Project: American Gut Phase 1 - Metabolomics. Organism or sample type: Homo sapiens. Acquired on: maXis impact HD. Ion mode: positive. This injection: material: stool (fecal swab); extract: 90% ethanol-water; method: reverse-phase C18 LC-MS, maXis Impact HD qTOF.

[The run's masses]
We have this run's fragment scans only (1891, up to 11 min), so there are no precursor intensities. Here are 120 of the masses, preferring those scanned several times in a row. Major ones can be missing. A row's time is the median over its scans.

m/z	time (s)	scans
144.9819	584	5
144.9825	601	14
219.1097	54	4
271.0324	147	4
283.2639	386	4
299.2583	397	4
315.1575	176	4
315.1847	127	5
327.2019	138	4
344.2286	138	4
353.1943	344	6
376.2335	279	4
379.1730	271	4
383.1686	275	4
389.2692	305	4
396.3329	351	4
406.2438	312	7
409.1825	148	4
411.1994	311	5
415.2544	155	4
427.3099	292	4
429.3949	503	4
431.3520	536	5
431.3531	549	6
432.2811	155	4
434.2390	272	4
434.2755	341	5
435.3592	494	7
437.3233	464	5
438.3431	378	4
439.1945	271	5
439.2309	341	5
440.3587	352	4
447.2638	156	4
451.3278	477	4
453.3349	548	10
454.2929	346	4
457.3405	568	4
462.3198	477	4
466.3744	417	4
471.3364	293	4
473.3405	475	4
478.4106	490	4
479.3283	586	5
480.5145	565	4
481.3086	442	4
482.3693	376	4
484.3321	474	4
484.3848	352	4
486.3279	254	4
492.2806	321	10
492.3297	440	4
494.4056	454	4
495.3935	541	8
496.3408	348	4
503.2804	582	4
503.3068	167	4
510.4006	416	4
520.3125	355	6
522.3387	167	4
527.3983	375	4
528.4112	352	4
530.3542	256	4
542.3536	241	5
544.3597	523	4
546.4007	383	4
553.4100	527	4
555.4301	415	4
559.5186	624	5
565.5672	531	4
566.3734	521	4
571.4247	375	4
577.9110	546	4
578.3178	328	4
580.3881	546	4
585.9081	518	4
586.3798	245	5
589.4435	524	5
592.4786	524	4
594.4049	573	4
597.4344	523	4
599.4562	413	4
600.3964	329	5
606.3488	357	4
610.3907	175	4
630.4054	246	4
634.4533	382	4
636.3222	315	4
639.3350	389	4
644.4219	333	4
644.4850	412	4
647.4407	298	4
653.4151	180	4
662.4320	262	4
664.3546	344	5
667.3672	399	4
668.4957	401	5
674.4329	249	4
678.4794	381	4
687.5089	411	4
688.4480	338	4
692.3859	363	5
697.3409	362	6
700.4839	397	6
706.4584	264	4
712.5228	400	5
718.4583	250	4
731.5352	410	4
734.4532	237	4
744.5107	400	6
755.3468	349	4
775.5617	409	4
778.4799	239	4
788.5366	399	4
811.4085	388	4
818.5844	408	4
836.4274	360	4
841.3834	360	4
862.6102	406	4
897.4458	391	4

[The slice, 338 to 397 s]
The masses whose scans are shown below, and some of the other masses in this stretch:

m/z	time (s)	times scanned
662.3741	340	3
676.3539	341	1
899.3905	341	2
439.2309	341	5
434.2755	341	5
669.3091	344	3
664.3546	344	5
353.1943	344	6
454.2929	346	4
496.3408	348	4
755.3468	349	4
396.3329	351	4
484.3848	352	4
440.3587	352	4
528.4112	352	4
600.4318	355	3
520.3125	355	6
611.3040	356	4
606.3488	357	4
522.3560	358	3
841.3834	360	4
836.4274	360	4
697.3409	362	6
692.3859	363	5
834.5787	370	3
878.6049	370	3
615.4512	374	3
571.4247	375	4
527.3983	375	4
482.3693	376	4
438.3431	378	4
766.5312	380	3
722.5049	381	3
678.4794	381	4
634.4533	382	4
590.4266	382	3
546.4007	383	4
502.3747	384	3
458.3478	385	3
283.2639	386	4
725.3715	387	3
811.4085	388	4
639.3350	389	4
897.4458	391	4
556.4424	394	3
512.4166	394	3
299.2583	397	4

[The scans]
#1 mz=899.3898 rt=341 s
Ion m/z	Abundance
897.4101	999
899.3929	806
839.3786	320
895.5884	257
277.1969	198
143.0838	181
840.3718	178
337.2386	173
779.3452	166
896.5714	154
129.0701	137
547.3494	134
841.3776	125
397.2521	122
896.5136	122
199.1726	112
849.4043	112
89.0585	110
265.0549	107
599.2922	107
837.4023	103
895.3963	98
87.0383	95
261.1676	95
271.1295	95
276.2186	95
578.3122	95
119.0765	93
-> Tentative composition C41H64NaO20+. This scan alone may not settle the call.

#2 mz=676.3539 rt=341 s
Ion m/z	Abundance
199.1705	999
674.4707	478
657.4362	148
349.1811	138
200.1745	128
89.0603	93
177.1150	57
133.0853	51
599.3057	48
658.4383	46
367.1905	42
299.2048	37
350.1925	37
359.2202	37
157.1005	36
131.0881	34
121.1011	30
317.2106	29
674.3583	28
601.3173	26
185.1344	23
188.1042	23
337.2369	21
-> Tentative composition C32H54NO14+. This ion alone may not settle the call.

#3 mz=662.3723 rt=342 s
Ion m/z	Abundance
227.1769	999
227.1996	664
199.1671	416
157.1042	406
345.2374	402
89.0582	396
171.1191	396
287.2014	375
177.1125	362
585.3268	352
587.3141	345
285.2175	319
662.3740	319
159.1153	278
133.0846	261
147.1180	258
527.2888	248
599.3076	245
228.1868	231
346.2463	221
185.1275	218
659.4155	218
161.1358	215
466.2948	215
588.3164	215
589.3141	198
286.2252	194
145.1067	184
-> Tentative composition C32H56NO13+. This ion alone may not settle the call.

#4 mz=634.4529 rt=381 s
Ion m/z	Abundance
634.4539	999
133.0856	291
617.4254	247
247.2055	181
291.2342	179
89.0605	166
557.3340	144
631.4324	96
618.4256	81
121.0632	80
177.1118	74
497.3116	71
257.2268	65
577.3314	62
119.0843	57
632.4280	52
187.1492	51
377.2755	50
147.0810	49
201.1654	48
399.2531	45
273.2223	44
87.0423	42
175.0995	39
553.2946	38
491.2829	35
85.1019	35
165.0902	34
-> Tentatively Nonoxynol-9, CCCCCCCCCc1ccc(OCCOCCOCCOCCOCCOCCOCCOCCOCCO)cc1 (C33H60O10, [M+NH4]+).
Assigned peaks:
  85.1019 = C6H13+
  89.0605 = C4H9O2+
  119.0843 = C9H11+
  147.0810 = C10H11O+
  165.0902 = C10H13O2+
  175.0995 = C11H13NO+•
  247.2055 = C17H27O+
  257.2268 = C19H29+
  273.2223 = C19H29O+
  491.2829 = C24H43O10+ (C9H21N lost)
  617.4254 = C33H61O10+ (NH3 lost)
  634.4539 = precursor
Possible structures for C33H60O10 [M+NH4]+ (probability):
  Nonoxynol-9, CCCCCCCCCc1ccc(OCCOCCOCCOCCOCCOCCOCCOCCOCCO)cc1, p=0.66
  CCC(C)CC(C)(CC)c1ccc(OCCOCCOCCOCCOCCOCCOCCOCCOCCO)cc1, p=0.05
  CCC(C)CCC(CC)c1ccc(OCCOCCOCCOCCOCCOCCOCCOCCOCCO)cc1, p=0.05
  CCCCCCC(C)(C)c1ccc(OCCOCCOCCOCCOCCOCCOCCOCCOCCO)cc1, p=0.03
  not listed, p=0.21

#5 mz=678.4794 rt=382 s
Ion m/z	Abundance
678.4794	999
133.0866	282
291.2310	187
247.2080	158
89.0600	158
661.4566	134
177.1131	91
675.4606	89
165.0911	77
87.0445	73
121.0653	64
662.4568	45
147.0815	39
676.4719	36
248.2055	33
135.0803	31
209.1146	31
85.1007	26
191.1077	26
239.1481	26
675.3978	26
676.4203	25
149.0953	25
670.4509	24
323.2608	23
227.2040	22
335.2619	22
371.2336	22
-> Likely formula C35H64O11 ([M+NH4]+, ion C35H68NO11+).
Assigned peaks:
  85.1007 = C6H13+
  87.0445 = C4H7O2+
  89.0600 = C4H9O2+
  121.0653 = C8H9O+
  135.0803 = C9H11O+
  149.0953 = C10H13O+
  165.0911 = C10H13O2+
  239.1481 = C10H23O6+
  291.2310 = C19H31O2+
  678.4794 = precursor
Possible structures for C35H64O11 [M+NH4]+ (probability):
  CCCCCCCCCc1ccc(OCCOCCOCCOCCOCCOCCOCCOCCOCCOCCO)cc1, p=0.27
  CCCCCCC(C)(C)c1ccc(OCCOCCOCCOCCOCCOCCOCCOCCOCCOCCO)cc1, p=0.16
  CC(C)CC(C)CC(C)c1ccc(OCCOCCOCCOCCOCCOCCOCCOCCOCCOCCO)cc1, p=0.04
  not listed, p=0.53

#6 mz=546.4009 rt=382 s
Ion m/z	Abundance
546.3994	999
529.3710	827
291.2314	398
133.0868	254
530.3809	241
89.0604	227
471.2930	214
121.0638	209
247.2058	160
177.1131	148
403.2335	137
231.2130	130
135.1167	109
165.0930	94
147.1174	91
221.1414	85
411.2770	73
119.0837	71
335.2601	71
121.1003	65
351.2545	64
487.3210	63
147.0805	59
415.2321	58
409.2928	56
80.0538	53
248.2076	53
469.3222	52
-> Likely formula C29H52O8 ([M+NH4]+, ion C29H56NO8+).
Assigned peaks:
  121.0638 = C8H9O+
  121.1003 = C9H13+
  135.1167 = C10H15+
  147.0805 = C10H11O+
  147.1174 = C11H15+
  247.2058 = C17H27O+
  291.2314 = C19H31O2+
  403.2335 = C20H35O8+ (C9H21N lost)
  529.3710 = C29H53O8+ (NH3 lost)
  546.3994 = precursor
Possible structures for C29H52O8 [M+NH4]+ (probability):
  CCCCCCC(C)(C)c1ccc(OCCOCCOCCOCCOCCOCCOCCO)cc1, p=0.21
  CCCCCCCCCc1ccc(OCCOCCOCCOCCOCCOCCOCCO)cc1, p=0.12
  not listed, p=0.67

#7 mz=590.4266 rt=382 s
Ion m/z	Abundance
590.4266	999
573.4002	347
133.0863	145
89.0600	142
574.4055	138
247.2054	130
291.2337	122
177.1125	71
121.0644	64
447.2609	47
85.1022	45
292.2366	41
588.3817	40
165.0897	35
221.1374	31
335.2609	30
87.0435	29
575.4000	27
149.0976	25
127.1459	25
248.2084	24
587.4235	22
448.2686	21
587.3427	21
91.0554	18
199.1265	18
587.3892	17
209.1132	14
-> Likely formula C31H56O9 ([M+NH4]+, ion C31H60NO9+).
Assigned peaks:
  87.0435 = C4H7O2+
  121.0644 = C8H9O+
  165.0897 = C10H13O2+
  247.2054 = C17H27O+
  573.4002 = C31H57O9+ (NH3 lost)
  590.4266 = precursor
Possible structures for C31H56O9 [M+NH4]+ (probability):
  CCCCCCC(C)(C)c1ccc(OCCOCCOCCOCCOCCOCCOCCOCCO)cc1, p=0.19
  CCCCCCCCCc1ccc(OCCOCCOCCOCCOCCOCCOCCOCCO)cc1, p=0.18
  not listed, p=0.63

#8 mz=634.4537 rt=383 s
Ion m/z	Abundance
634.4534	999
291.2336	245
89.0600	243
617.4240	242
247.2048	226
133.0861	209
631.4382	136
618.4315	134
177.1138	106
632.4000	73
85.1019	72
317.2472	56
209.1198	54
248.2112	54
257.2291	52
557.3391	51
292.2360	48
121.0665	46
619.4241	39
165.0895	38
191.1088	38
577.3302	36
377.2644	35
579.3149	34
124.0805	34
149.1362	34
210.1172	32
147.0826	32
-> Composition C33H64NO10+; not identified further.
Assigned peaks:
  85.1019 = C6H13+
  89.0600 = C4H9O2+
  209.1198 = C15H15N+•
  247.2048 = C17H27O+
  317.2472 = C21H33O2+
  617.4240 = C33H61O10+ (NH3 lost)

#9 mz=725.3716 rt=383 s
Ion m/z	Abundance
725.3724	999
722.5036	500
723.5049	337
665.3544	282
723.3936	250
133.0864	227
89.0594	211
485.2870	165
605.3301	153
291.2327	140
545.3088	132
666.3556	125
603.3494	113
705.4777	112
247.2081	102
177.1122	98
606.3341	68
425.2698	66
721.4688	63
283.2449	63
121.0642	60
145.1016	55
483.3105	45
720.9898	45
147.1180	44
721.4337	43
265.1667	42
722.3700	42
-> Tentative composition C35H58NaO14+. This scan alone may not settle the call.
Assigned peaks:
  89.0594 = C4H9O2+
  121.0642 = C8H9O+
  145.1016 = C11H13+
  291.2327 = C19H31O2+
  485.2870 = C27H42NaO6+
  545.3088 = C29H46NaO8+ (C6H12O6 lost)
  665.3544 = C35H53O12+
  725.3724 = precursor

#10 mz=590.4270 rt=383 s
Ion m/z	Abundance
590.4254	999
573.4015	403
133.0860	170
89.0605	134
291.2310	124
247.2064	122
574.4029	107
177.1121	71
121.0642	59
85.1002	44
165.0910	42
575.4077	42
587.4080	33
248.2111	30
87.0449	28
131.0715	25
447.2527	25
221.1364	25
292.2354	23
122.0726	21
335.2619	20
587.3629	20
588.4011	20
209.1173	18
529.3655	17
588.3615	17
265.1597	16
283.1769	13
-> Likely formula C31H56O9 ([M+NH4]+, ion C31H60NO9+).
Assigned peaks:
  85.1002 = C6H13+
  87.0449 = C4H7O2+
  121.0642 = C8H9O+
  165.0910 = C10H13O2+
  209.1173 = C12H17O3+
  247.2064 = C17H27O+
  291.2310 = C19H31O2+
  573.4015 = C31H57O9+ (NH3 lost)
  590.4254 = precursor
Possible structures for C31H56O9 [M+NH4]+ (probability):
  CCCCCCC(C)(C)c1ccc(OCCOCCOCCOCCOCCOCCOCCOCCO)cc1, p=0.19
  CCCCCCCCCc1ccc(OCCOCCOCCOCCOCCOCCOCCOCCO)cc1, p=0.18
  not listed, p=0.63

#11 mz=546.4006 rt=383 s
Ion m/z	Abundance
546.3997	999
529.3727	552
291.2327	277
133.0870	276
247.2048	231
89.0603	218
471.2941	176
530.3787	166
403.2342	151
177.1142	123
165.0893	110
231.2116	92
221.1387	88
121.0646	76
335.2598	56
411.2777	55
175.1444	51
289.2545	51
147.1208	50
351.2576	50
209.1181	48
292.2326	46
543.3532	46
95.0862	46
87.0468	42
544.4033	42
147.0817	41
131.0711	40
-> Tentative composition C29H56NO8+.
Assigned peaks:
  95.0862 = C7H11+
  121.0646 = C8H9O+
  209.1181 = C12H17O3+
  231.2116 = C17H27+
  247.2048 = C17H27O+
  291.2327 = C19H31O2+
  403.2342 = C20H35O8+ (C9H21N lost)
  529.3727 = C29H53O8+ (NH3 lost)
  546.3997 = precursor

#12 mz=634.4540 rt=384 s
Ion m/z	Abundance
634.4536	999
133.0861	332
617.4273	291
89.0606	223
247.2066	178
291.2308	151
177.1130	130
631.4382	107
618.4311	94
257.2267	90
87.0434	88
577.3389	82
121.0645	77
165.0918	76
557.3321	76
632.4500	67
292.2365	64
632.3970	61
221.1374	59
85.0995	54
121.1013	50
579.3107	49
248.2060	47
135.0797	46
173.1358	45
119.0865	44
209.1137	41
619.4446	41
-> Tentatively Nonoxynol-9, CCCCCCCCCc1ccc(OCCOCCOCCOCCOCCOCCOCCOCCOCCO)cc1 (C33H60O10, [M+NH4]+).
Assigned peaks:
  87.0434 = C4H7O2+
  121.0645 = C8H9O+
  121.1013 = C9H13+
  135.0797 = C9H11O+
  221.1374 = C10H21O5+
  247.2066 = C17H27O+
  257.2267 = C19H29+
  291.2308 = C19H31O2+
  617.4273 = C33H61O10+ (NH3 lost)
Possible structures for C33H60O10 [M+NH4]+ (probability):
  Nonoxynol-9, CCCCCCCCCc1ccc(OCCOCCOCCOCCOCCOCCOCCOCCOCCO)cc1, p=0.67
  CCC(C)CC(C)(CC)c1ccc(OCCOCCOCCOCCOCCOCCOCCOCCOCCO)cc1, p=0.05
  CCC(C)CCC(CC)c1ccc(OCCOCCOCCOCCOCCOCCOCCOCCOCCO)cc1, p=0.05
  CCCCCCC(C)(C)c1ccc(OCCOCCOCCOCCOCCOCCOCCOCCOCCO)cc1, p=0.03
  not listed, p=0.20

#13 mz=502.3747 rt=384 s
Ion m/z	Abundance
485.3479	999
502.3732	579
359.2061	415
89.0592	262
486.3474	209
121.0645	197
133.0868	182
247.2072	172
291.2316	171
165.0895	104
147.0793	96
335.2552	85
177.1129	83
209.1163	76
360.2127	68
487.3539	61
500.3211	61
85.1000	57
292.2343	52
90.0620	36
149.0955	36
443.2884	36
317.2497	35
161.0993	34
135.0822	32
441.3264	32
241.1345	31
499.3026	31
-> Likely formula C27H48O7 ([M+NH4]+, ion C27H52NO7+).
Assigned peaks:
  85.1000 = C6H13+
  121.0645 = C8H9O+
  147.0793 = C10H11O+
  209.1163 = C12H17O3+
  359.2061 = C18H31O7+ (C9H21N lost)
  485.3479 = C27H49O7+ (NH3 lost)
  502.3732 = precursor
Possible structures for C27H48O7 [M+NH4]+ (probability):
  CCCCCCC(C)(C)c1ccc(OCCOCCOCCOCCOCCOCCO)cc1, p=0.50
  not listed, p=0.50

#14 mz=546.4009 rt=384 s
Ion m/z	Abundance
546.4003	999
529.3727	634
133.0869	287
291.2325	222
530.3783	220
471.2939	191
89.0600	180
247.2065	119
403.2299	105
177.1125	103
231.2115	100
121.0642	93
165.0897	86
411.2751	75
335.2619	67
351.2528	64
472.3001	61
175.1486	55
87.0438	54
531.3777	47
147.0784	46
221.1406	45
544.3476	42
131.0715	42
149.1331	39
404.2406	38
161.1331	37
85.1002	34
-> Likely formula C29H52O8 ([M+NH4]+, ion C29H56NO8+).
Assigned peaks:
  85.1002 = C6H13+
  87.0438 = C4H7O2+
  121.0642 = C8H9O+
  149.1331 = C11H17+
  161.1331 = C12H17+
  165.0897 = C10H13O2+
  175.1486 = C13H19+
  231.2115 = C17H27+
  247.2065 = C17H27O+
  291.2325 = C19H31O2+
  403.2299 = C20H35O8+ (C9H21N lost)
  529.3727 = C29H53O8+ (NH3 lost)
  546.4003 = precursor
Possible structures for C29H52O8 [M+NH4]+ (probability):
  CCCCCCC(C)(C)c1ccc(OCCOCCOCCOCCOCCOCCOCCO)cc1, p=0.21
  CCCCCCCCCc1ccc(OCCOCCOCCOCCOCCOCCOCCO)cc1, p=0.12
  not listed, p=0.67

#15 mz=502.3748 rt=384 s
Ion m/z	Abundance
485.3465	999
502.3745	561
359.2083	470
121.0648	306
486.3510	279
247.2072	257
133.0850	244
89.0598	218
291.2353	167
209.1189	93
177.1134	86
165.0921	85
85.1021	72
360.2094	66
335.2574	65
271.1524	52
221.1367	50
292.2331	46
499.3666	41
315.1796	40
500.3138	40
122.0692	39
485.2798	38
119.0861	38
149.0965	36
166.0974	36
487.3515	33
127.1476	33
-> Tentative composition C27H52NO7+. This scan alone may not settle the call.
Assigned peaks:
  121.0648 = C8H9O+
  271.1524 = C14H23O5+
  315.1796 = C16H27O6+ (C11H25NO lost)
  485.3465 = C27H49O7+ (NH3 lost)
  502.3745 = precursor
Possible structures for C27H48O7 [M+NH4]+ (probability):
  CCCCCCCCCc1ccc(OCCOCCOCCOCCOCCOCCO)cc1, p=0.31
  CCCCCCCCCc1ccccc1OCCOCCOCCOCCOCCOCCO, p=0.24
  not listed, p=0.45

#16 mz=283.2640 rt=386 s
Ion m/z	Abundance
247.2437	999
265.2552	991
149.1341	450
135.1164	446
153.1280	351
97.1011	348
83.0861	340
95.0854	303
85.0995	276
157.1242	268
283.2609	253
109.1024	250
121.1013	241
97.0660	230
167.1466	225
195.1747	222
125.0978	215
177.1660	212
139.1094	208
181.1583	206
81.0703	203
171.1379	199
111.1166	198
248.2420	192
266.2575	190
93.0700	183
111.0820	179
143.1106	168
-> Composition C18H35O2+; not identified further. This scan alone may not settle the call.

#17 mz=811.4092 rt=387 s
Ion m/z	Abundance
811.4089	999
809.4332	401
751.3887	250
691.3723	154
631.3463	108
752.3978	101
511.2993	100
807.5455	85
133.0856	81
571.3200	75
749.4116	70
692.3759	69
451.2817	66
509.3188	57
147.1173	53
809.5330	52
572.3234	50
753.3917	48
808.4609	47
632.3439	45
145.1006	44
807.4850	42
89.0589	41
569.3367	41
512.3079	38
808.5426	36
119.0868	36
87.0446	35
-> Tentative composition C41H63O16+. This scan alone may not settle the call.

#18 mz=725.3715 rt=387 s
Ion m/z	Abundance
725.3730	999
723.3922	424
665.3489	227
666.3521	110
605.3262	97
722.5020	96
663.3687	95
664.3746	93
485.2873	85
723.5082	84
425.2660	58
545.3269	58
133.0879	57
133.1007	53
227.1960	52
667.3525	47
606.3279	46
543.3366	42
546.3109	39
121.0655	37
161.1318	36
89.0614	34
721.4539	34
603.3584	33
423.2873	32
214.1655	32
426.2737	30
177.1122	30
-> Tentative composition C35H58NaO14+.

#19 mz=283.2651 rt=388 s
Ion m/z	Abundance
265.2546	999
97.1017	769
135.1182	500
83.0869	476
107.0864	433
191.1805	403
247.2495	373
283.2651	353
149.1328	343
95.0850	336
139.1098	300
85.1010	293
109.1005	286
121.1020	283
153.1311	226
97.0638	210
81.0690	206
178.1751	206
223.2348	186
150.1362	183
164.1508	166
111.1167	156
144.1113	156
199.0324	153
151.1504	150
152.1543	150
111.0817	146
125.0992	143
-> Composition C18H35O2+; not identified further. This scan alone may not settle the call.

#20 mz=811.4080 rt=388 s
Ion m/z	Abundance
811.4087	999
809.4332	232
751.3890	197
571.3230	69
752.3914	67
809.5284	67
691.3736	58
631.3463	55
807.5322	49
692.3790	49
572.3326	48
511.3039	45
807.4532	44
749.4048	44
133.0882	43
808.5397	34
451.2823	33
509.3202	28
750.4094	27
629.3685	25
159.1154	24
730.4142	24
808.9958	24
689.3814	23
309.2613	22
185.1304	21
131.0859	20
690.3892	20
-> Tentative composition C41H63O16+. This scan alone may not settle the call.

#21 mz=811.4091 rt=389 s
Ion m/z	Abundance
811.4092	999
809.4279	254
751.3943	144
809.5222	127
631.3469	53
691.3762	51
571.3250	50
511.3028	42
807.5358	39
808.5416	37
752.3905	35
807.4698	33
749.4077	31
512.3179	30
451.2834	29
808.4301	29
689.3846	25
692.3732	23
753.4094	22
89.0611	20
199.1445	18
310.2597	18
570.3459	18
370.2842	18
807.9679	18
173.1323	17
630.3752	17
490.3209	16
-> Tentative composition C41H63O16+. This scan alone may not settle the call.

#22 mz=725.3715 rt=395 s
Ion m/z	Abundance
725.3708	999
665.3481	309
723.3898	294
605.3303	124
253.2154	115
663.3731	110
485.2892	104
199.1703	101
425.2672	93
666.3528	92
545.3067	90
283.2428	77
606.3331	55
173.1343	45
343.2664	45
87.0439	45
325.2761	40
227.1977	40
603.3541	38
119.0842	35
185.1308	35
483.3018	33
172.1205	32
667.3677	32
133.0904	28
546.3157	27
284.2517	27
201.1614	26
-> Tentative composition C35H58NaO14+. This scan alone may not settle the call.
Assigned peaks:
  87.0439 = C4H7O2+
  253.2154 = C16H29O2+
  283.2428 = C21H31+
  425.2672 = C25H38NaO4+
  485.2892 = C27H42NaO6+
  545.3067 = C29H46NaO8+ (C6H12O6 lost)
  663.3731 = C34H56NaO11+ (CH2O3 lost)
  665.3481 = C33H54NaO12+ (C2H4O2 lost)
  725.3708 = precursor

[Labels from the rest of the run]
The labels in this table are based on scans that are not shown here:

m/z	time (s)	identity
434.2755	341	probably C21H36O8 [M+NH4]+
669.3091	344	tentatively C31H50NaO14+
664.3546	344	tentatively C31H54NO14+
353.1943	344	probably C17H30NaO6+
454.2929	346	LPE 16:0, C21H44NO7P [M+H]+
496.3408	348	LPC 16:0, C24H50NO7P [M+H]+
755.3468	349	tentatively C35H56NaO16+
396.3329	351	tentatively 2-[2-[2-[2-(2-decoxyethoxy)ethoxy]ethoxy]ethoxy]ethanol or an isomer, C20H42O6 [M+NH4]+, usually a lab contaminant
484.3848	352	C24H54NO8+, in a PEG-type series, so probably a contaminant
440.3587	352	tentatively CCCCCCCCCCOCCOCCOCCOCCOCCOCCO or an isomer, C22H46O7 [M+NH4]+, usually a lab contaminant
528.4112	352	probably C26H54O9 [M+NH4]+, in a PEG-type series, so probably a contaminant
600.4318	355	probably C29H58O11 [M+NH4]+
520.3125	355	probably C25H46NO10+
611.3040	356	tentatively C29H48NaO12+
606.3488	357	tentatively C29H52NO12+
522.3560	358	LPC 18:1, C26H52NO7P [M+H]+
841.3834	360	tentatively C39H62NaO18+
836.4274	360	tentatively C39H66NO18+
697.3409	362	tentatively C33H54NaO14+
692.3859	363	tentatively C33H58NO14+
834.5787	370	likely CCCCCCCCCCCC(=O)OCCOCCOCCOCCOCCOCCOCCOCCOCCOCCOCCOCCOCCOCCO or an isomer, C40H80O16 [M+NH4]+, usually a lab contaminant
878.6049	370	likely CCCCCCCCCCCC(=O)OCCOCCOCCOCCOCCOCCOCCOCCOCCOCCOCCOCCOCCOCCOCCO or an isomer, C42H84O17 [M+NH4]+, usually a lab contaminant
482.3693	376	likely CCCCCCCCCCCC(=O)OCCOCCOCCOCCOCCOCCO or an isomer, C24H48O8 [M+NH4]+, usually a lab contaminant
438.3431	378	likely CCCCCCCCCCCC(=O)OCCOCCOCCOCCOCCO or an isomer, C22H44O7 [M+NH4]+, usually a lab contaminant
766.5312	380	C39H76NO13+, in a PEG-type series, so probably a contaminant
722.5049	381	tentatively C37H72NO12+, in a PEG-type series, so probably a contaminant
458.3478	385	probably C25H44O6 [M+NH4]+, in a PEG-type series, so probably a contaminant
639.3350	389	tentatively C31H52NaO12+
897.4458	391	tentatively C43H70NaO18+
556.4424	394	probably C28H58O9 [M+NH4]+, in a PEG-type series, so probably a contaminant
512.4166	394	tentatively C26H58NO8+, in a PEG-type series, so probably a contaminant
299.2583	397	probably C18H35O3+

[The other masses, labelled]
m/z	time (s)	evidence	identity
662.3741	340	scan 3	tentatively C32H56NO13+
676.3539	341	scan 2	tentatively C32H54NO14+
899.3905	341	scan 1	tentatively C41H64NaO20+
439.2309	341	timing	probably [M+Na]+ of the molecule that gives 434.2755 (C21H36O8)
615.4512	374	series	probably a PEG-type polymer or detergent, one of a series with steps of C2H4O
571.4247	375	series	probably a PEG-type polymer or detergent, one of a series with steps of C2H4O
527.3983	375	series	probably a PEG-type polymer or detergent, one of a series with steps of C2H4O
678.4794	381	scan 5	probably C35H64O11 [M+NH4]+, in a PEG-type series, so probably a contaminant
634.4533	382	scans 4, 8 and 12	tentatively Nonoxynol-9, C33H60O10 [M+NH4]+, usually a lab contaminant
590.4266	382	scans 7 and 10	probably C31H56O9 [M+NH4]+, in a PEG-type series, so probably a contaminant
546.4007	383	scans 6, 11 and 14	probably C29H52O8 [M+NH4]+, in a PEG-type series, so probably a contaminant
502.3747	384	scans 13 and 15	probably C27H48O7 [M+NH4]+, in a PEG-type series, so probably a contaminant
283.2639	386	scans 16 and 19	probably C18H35O2+
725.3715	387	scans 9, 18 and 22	tentatively C35H58NaO14+
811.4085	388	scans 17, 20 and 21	tentatively C41H63O16+

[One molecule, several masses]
- At 341 s, 2 masses probably come from one molecule, C21H36O8: 434.2755 [M+NH4]+ and 439.2309 [M+Na]+.